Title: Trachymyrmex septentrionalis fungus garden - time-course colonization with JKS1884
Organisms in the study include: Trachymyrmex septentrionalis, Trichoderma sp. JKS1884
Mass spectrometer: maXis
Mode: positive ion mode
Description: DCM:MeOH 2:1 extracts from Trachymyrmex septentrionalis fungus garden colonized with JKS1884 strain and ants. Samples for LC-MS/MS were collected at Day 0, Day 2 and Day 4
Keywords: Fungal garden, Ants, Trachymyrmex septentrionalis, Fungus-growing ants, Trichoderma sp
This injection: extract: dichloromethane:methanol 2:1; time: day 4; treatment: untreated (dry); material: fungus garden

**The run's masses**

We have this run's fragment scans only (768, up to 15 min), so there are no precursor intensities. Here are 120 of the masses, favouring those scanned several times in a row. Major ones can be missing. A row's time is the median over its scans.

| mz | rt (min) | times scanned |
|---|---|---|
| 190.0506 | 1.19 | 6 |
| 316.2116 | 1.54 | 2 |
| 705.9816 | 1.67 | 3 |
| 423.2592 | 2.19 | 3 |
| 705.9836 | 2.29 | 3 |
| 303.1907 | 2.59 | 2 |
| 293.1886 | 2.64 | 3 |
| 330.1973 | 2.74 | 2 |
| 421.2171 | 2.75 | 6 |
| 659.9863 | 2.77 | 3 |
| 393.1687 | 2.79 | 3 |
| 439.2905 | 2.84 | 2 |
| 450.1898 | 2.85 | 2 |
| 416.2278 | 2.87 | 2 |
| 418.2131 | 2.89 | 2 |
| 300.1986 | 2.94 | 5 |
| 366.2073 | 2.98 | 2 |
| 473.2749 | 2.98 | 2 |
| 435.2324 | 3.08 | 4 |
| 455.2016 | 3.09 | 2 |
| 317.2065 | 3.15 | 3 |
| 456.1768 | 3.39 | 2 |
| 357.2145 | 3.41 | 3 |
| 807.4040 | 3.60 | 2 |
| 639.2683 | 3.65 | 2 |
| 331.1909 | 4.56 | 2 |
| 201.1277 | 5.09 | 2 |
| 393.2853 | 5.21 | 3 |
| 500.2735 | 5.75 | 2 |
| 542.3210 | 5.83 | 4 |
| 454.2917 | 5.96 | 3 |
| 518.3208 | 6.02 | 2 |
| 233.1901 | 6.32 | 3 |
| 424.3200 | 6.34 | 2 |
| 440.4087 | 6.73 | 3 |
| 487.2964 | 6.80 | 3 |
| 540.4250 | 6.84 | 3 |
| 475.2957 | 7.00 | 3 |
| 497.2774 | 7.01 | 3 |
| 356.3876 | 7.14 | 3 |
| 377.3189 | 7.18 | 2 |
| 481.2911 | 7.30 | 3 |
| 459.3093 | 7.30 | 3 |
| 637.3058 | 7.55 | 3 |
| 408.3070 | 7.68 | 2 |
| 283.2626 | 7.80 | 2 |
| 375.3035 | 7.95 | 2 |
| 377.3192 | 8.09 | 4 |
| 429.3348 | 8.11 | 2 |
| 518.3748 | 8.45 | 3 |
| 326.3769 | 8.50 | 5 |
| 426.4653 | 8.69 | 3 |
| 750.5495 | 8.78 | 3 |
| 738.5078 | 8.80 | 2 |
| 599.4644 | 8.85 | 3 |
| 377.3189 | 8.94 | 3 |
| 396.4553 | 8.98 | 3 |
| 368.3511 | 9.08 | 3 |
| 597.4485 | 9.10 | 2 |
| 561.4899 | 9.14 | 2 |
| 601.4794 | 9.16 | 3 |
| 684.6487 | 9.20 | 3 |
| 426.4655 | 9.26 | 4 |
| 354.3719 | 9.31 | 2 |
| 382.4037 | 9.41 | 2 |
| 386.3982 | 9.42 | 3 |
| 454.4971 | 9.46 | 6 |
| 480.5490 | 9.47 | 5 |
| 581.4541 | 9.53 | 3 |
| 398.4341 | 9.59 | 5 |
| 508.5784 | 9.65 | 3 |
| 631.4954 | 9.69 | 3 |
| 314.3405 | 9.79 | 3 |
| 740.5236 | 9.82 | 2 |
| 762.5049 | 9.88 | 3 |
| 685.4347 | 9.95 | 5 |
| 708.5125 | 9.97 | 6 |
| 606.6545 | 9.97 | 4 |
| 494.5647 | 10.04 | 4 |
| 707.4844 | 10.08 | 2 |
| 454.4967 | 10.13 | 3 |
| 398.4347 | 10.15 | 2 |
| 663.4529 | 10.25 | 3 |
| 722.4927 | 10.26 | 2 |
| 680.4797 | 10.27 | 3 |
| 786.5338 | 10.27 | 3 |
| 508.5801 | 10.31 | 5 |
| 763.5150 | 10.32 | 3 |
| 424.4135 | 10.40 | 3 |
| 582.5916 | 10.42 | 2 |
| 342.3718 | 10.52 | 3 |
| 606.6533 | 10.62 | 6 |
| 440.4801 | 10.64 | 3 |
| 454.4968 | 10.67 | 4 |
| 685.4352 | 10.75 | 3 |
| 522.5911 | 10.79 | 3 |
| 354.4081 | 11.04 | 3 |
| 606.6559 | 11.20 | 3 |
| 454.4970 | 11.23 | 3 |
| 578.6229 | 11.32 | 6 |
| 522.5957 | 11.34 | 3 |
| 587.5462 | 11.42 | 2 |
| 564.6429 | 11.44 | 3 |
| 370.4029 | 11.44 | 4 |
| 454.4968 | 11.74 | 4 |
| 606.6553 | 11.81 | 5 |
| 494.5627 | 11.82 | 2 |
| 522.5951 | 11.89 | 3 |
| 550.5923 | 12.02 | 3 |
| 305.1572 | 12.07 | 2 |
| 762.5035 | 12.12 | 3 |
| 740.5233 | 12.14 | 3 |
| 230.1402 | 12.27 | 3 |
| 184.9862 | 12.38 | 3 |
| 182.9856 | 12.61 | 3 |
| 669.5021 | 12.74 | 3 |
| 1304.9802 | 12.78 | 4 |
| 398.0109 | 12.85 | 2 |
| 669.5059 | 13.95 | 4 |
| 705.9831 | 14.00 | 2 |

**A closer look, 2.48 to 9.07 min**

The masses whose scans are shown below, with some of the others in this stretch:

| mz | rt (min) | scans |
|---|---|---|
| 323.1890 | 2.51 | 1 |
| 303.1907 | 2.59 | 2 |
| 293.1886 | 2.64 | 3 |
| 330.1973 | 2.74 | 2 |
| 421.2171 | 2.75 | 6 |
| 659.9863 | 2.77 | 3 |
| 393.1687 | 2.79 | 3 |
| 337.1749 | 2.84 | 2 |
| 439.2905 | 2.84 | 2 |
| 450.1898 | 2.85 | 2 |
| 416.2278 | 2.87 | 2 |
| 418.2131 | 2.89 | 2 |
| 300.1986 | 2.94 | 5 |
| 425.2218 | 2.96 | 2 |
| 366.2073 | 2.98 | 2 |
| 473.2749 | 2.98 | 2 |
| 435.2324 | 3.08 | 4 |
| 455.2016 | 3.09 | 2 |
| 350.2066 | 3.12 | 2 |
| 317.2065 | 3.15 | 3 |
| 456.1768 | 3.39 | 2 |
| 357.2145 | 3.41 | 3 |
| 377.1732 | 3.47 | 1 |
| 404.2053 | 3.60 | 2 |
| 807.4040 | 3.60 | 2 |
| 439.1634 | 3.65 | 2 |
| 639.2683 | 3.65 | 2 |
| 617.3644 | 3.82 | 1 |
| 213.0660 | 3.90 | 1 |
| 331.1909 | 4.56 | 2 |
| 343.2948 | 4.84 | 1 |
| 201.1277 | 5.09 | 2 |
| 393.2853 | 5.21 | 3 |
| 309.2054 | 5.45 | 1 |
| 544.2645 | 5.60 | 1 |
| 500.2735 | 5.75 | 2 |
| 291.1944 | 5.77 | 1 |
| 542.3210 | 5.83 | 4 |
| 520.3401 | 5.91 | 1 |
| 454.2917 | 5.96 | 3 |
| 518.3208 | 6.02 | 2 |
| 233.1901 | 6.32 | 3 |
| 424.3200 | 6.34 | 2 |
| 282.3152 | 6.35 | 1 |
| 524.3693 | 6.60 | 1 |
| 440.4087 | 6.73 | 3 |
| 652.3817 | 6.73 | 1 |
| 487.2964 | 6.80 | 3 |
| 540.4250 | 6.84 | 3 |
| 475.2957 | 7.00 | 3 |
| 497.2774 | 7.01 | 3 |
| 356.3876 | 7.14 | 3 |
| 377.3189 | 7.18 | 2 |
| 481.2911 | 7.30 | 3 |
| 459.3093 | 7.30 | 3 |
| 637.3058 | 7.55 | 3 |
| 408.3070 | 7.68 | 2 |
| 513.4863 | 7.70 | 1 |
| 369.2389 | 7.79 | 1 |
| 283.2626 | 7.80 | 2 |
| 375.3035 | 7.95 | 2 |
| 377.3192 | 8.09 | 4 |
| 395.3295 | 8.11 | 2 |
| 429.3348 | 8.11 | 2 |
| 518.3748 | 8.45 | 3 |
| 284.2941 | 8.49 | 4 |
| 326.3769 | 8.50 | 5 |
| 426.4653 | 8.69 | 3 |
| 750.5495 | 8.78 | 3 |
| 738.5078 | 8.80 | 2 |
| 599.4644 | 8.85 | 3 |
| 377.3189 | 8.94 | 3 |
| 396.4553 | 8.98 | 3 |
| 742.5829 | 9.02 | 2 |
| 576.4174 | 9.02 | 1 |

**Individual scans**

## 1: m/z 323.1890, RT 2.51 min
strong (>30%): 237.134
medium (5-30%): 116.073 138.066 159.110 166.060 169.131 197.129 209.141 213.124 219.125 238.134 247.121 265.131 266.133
Unassigned.

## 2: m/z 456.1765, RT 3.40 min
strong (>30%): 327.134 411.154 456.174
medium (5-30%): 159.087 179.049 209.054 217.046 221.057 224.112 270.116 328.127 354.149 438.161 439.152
Tentative composition C18H31N3NaO7S+. Confidence 0.58. Class: Carboxylic acids and derivatives.
Fragment ions:
m/z 209.054 C7H10N2NaO4+
m/z 217.046 C7H9N2O6+
m/z 224.112 C12H18NOS+
m/z 439.152 C18H28N2NaO7S+ (NH3 lost)

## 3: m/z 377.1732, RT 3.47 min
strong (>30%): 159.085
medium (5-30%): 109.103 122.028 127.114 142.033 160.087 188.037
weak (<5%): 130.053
C16H29N2O6S+; most likely C16H28N2O6S as [M+H]+. No structure assigned. Confidence 0.97. Class: Carboxylic acids and derivatives.
Fragment ions:
m/z 109.103 C8H13+
m/z 122.028 C3H8NO2S+
m/z 142.033 C6H8NOS+
m/z 159.085 C8H15OS+
Possible structures for C16H28N2O6S [M+H]+ (probability):
19% CCCCCC(=O)CCSCC(NC(=O)CCC(N)C(=O)O)C(=O)O (in silico)
81% other

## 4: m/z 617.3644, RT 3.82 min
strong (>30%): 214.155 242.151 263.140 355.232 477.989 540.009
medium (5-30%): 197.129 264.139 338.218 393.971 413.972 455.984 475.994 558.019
C31H49N6O7+; most likely C31H48N6O7 as [M+H]+. No structure assigned. Confidence 0.93. Class: Polypeptides.
Fragment ions:
m/z 197.129 C10H17N2O2+
m/z 242.151 C11H20N3O3+
m/z 263.140 C14H19N2O3+
m/z 264.139 C18H18NO+
m/z 355.232 C12H31N6O6+

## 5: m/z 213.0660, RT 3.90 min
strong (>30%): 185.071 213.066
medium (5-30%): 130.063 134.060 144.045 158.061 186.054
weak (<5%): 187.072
Putatively 2-Amino-3H-phenoxazin-3-one (C12H8N2O2, [M+H]+): Nc1cc2nc3ccccc3oc-2cc1=O Stereochemistry is not determined. Belongs to Benzoxazines.
Fragment ions:
m/z 144.045 C9H6NO+ (C3H3NO lost)
m/z 158.061 C10H8NO+ (C2HNO lost)
m/z 185.071 C11H9N2O+ (CO lost)
m/z 213.066 C12H9N2O2+ (precursor)

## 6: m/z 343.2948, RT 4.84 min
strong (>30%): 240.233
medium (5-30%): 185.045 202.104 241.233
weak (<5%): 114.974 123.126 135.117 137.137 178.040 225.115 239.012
Ion formula C19H39N2O3+; adduct and structure open. Confidence 0.94. Class: Carboxylic acids and derivatives.
Fragment ions:
m/z 135.117 C10H15+
m/z 240.233 C15H30NO+

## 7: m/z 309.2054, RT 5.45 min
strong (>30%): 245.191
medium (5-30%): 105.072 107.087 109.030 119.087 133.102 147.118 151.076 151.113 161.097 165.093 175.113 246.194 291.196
Ion formula C18H29O4+; adduct and structure open. Confidence 1.00.
Fragment ions:
m/z 107.087 C8H11+
m/z 119.087 C9H11+
m/z 133.102 C10H13+
m/z 147.118 C11H15+
m/z 151.076 C9H11O2+
m/z 151.113 C10H15O+
m/z 161.097 C11H13O+
m/z 165.093 C10H13O2+
m/z 175.113 C12H15O+
m/z 245.191 C17H25O+ (CH2O2 + H2O lost)
m/z 291.196 C18H27O3+ (H2O lost)

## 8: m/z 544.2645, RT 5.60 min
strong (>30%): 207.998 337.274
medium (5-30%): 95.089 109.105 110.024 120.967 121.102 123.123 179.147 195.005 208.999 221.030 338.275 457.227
Probably LPS 18:2, C24H44NO9P, as [M+Na]+. Confidence 0.74.
Fragment ions:
m/z 110.024 C5H4NO2+
m/z 121.102 C9H13+

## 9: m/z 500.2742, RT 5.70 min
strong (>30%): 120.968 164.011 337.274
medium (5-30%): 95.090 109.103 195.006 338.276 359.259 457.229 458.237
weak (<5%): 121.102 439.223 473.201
[M+Na]+ of LPE 18:2, C23H44NO7P. Confidence 0.90.
Fragment ions:
m/z 109.103 C8H13+
m/z 120.968 C2H2O4P+
m/z 121.102 C9H13+
m/z 359.259 C21H36NaO3+
m/z 439.223 C21H37NaO6P+ (C2H7NO lost)

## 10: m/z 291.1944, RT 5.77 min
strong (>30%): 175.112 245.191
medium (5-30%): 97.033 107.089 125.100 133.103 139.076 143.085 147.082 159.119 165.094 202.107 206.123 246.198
Ion formula C18H27O3+; adduct and structure open. Confidence 0.99.
Fragment ions:
m/z 139.076 C8H11O2+
m/z 147.082 C10H11O+
m/z 159.119 C12H15+
m/z 175.112 C12H15O+
m/z 245.191 C17H25O+ (CH2O2 lost)
m/z 246.198 C17H26O+•
Possible structures for C18H26O3 [M+H]+ (probability):
10% Trisporic acid, CCCCC=C(C)C=CC1=C(C)C(=O)CCC1(C)C(=O)O
90% other

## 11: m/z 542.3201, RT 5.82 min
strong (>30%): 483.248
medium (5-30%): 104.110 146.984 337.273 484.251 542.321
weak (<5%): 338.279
C26H50NNaO7P+; most likely C26H50NO7P as [M+Na]+. No structure assigned. Confidence 0.99. Class: Glycerophospholipids.
Fragment ions:
m/z 337.273 C19H38NaO3+
m/z 483.248 C23H41NaO7P+ (C3H9N lost)
m/z 542.321 C26H50NNaO7P+ (precursor)

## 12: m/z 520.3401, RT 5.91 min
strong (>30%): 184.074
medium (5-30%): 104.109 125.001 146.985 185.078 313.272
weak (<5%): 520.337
Elutes with scan 11, and together they fit one molecule, C26H50NO7P, as [M+Na]+ there and [M+H]+ here. Tentatively the lipid LPC 18:2 (C26H50NO7P, [M+H]+). Confidence 0.53.
Fragment ions:
m/z 125.001 C2H6O4P+
m/z 146.985 C4H4O4P+
m/z 184.074 C5H15NO4P+
m/z 520.337 C26H51NO7P+ (precursor)

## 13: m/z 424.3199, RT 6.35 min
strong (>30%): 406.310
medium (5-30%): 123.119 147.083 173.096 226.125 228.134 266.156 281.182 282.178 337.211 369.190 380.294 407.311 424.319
Tentative composition C28H42NO2+. Much of the strong signal is not assigned to this ion.

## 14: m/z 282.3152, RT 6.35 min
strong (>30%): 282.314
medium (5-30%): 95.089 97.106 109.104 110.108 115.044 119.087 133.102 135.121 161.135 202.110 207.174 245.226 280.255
Unassigned.

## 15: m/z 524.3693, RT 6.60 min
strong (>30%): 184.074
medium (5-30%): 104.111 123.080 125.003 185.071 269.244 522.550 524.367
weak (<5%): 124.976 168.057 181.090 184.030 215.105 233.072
Ion formula C26H55NO7P+; adduct and structure open. Confidence 1.00. Class: Glycerophospholipids.
Fragment ions:
m/z 123.080 C8H11O+
m/z 184.074 C5H15NO4P+
m/z 215.105 C7H20O5P+

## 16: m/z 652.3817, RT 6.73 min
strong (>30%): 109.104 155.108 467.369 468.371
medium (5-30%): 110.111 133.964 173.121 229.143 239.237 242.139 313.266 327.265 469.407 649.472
Probably PS 25:1;O, C31H58NO11P, as [M+H]+. Confidence 0.83.
Fragment ions:
m/z 133.964 C2HNO4P+
m/z 155.108 C9H15O2+
m/z 173.121 C12H15N+•
m/z 229.143 C12H21O4+
m/z 239.237 C16H31O+
m/z 242.139 C12H20NO4+
m/z 467.369 C28H52O3P+

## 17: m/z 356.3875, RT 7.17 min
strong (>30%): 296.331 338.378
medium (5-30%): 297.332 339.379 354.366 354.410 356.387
C23H50NO+; most likely C23H49NO as [M+H]+. No structure assigned. Confidence 0.92.
Fragment ions:
m/z 296.331 C20H42N+ (C3H8O lost)
m/z 338.378 C23H48N+ (H2O lost)
m/z 356.387 C23H50NO+ (precursor)

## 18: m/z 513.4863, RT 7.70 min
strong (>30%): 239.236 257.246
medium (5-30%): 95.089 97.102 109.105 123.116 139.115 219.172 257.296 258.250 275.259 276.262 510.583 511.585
Tentative composition C32H65O4+.

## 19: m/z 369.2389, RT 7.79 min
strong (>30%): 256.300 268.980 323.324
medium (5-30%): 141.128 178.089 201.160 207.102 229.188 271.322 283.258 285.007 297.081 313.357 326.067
Tentative composition C22H34NaO3+. This ion alone may not settle the call.

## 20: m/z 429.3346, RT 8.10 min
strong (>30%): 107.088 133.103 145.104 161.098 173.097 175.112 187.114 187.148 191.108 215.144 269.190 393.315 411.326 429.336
C28H45O3+; most likely C28H44O3 as [M+H]+. No structure assigned. Confidence 0.77.
Fragment ions:
m/z 161.098 C11H13O+
m/z 173.097 C12H13O+
m/z 175.112 C12H15O+
m/z 187.114 C13H15O+
m/z 187.148 C14H19+
m/z 191.108 C12H15O2+
m/z 215.144 C15H19O+
m/z 269.190 C19H25O+
m/z 393.315 C28H41O+ (2 H2O lost)
m/z 411.326 C28H43O2+ (H2O lost)
m/z 429.336 C28H45O3+ (precursor)
Possible structures for C28H44O3 [M+H]+ (probability):
31% Ergosterol peroxide, CC(C)C(C)C=CC(C)C1CCC2C1(C)CCC1C23C=CC2(CC(O)CCC12C)OO3
9% CC(C)CC=CC(C)C1CCC2C1(C)CCC1C23C=CC2(CC(C)(O)CCC12C)OO3
4% CC(C)C(C)C=CC(C)C1CCC2(C)C1CCC1C3(C)CCC(O)CC34C=CC12OO4
56% other

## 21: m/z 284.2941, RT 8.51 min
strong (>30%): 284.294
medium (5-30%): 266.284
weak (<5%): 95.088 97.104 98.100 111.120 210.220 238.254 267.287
C18H38NO+; most likely C18H37NO as [M+H]+. No structure assigned. Confidence 0.96.
Fragment ions:
m/z 238.254 C16H32N+ (C2H6O lost)
m/z 266.284 C18H36N+ (H2O lost)
m/z 284.294 C18H38NO+ (precursor)
Possible structures for C18H37NO [M+H]+ (probability):
32% N-octadecylidenehydroxylamine, CCCCCCCCCCCCCCCCCC=NO
13% N-octadecan-2-ylidenehydroxylamine, CCCCCCCCCCCCCCCCC(C)=NO
55% other

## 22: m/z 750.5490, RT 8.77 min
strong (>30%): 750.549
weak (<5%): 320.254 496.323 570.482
Tentative composition C41H77NNaO9+. A better scan would help confirm this.

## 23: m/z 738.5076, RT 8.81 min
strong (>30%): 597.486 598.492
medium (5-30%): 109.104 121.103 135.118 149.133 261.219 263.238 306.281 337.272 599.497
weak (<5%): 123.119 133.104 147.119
[M+H]+ of PE 36:5, C41H72NO8P (rule-based lipid annotation). Only the total of carbons and double bonds is known.
Fragment ions:
m/z 135.118 C10H15+
m/z 149.133 C11H17+
m/z 263.238 C18H31O+
m/z 306.281 C20H36NO+

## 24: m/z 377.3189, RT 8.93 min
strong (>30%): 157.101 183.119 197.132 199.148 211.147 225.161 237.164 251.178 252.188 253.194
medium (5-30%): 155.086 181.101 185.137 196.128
Fragments with one fitting formula: 155.086 C12H11+.

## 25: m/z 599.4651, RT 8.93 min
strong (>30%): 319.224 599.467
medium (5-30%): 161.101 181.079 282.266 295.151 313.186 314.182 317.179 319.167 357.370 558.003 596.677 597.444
Tentative composition C36H64NaO5+. A better scan would help confirm this.

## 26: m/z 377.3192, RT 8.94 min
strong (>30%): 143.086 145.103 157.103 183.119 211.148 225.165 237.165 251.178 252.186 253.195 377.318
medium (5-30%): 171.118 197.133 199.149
Tentative composition C28H41+. Confidence 0.73.
Fragment ions:
m/z 143.086 C11H11+
m/z 171.118 C13H15+
m/z 183.119 C14H15+
m/z 197.133 C15H17+
m/z 199.149 C15H19+
m/z 225.165 C17H21+
m/z 237.165 C18H21+
m/z 253.195 C19H25+
m/z 377.318 C28H41+ (precursor)
Possible structures (probability):
8% CC(C)C(C)C=CC(C)C1CC=C2C3=C(CCC21C)C1(C)CCC(O)CC1=CC3 as [M+H-H2O]+
7% CC(C)C(C)C=CC(C)C1CCC2C3=CC=C4C=CCCC4(C)C3=CCC21C as [M+H]+
85% other

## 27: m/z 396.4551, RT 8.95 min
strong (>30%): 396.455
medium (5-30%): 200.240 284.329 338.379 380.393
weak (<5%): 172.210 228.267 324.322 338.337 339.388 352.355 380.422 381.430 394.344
No confident match or formula.

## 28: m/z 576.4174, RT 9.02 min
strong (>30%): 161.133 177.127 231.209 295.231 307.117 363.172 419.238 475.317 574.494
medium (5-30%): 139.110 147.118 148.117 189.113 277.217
Fragments with one fitting formula: 161.133 C12H17+, 147.118 C11H15+.

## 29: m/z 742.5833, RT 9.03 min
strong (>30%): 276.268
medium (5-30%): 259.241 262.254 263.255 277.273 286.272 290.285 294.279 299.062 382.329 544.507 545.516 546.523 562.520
Ion formula C42H80NO9+; adduct and structure open. A better scan would help confirm this.

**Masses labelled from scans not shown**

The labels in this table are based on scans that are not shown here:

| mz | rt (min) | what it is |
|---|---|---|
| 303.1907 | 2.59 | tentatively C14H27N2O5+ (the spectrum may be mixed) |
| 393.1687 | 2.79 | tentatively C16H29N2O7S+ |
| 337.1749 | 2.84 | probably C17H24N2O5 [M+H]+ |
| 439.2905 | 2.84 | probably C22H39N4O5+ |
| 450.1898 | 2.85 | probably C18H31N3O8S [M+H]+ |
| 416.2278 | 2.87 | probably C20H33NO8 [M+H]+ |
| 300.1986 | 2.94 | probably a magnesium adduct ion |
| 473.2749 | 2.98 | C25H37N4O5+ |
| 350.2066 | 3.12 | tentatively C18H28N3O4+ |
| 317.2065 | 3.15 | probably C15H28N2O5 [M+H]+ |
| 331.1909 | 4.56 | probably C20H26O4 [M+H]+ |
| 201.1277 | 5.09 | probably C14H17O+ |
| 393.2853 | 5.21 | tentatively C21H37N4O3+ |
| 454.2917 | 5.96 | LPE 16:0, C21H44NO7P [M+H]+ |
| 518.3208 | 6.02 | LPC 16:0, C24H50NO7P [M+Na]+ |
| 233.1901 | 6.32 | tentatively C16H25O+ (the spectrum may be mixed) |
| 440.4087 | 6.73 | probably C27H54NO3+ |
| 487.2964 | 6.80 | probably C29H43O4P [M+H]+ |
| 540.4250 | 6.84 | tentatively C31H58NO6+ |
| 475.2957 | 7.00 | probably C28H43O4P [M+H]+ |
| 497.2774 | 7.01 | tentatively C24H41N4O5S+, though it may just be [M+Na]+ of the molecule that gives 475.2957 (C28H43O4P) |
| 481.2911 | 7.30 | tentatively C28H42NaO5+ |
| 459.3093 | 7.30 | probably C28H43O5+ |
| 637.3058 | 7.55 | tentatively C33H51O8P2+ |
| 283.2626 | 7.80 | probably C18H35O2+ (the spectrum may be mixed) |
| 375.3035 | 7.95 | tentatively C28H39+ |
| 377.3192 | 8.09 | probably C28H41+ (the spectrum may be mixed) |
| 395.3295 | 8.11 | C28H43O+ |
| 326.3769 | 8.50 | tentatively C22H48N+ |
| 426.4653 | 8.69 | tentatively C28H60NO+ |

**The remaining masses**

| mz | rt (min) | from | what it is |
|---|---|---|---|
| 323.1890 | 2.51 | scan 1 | not assigned |
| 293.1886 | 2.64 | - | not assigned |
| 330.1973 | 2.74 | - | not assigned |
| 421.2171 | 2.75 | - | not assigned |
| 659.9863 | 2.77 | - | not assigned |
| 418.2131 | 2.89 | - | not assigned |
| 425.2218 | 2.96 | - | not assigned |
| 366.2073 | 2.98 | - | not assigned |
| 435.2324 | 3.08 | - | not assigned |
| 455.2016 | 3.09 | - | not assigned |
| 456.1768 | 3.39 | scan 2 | tentatively C18H31N3NaO7S+ |
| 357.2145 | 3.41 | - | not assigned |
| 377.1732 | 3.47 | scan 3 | probably C16H28N2O6S [M+H]+ |
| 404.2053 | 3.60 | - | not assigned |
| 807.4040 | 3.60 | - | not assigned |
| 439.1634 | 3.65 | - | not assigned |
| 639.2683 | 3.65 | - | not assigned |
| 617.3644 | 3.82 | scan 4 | probably C31H48N6O7 [M+H]+ |
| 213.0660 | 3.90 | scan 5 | putatively 2-Amino-3H-phenoxazin-3-one, C12H8N2O2 [M+H]+ |
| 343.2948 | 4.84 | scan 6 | C19H39N2O3+ |
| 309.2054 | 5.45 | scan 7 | C18H29O4+ |
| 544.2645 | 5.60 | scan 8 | likely LPS 18:2, C24H44NO9P [M+Na]+ |
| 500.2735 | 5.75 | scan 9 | LPE 18:2, C23H44NO7P [M+Na]+ |
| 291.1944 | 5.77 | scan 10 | C18H27O3+ |
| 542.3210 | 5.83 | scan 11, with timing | probably [M+Na]+ of the molecule that gives 520.3401 (tentatively LPC 18:2) |
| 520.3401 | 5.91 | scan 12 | tentatively LPC 18:2, C26H50NO7P [M+H]+ |
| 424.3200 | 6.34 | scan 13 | tentatively C28H42NO2+ (the spectrum may be mixed) |
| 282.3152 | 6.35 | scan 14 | not assigned |
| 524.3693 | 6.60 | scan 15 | C26H55NO7P+ |
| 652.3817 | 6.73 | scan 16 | likely PS 25:1;O, C31H58NO11P [M+H]+ |
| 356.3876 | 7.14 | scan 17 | probably C23H49NO [M+H]+ |
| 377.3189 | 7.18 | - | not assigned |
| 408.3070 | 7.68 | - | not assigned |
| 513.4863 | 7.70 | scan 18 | tentatively C32H65O4+ |
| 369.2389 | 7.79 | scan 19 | tentatively C22H34NaO3+ |
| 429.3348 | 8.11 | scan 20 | probably C28H44O3 [M+H]+ |
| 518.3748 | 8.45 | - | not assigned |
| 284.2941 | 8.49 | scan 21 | probably C18H37NO [M+H]+ |
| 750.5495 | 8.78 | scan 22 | tentatively C41H77NNaO9+ |
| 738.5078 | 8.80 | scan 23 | PE 36:5, C41H72NO8P [M+H]+ |
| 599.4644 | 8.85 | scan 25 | tentatively C36H64NaO5+ |
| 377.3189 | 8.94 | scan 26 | tentatively C28H41+ |
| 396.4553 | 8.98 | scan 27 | not assigned |
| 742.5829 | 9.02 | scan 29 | probably C42H80NO9+ |
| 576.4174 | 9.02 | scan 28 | not assigned |

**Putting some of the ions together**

- At 5.91 min, 2 masses probably come from one molecule, tentatively LPC 18:2 (C26H50NO7P): 520.3401 [M+H]+ and 542.3210 [M+Na]+.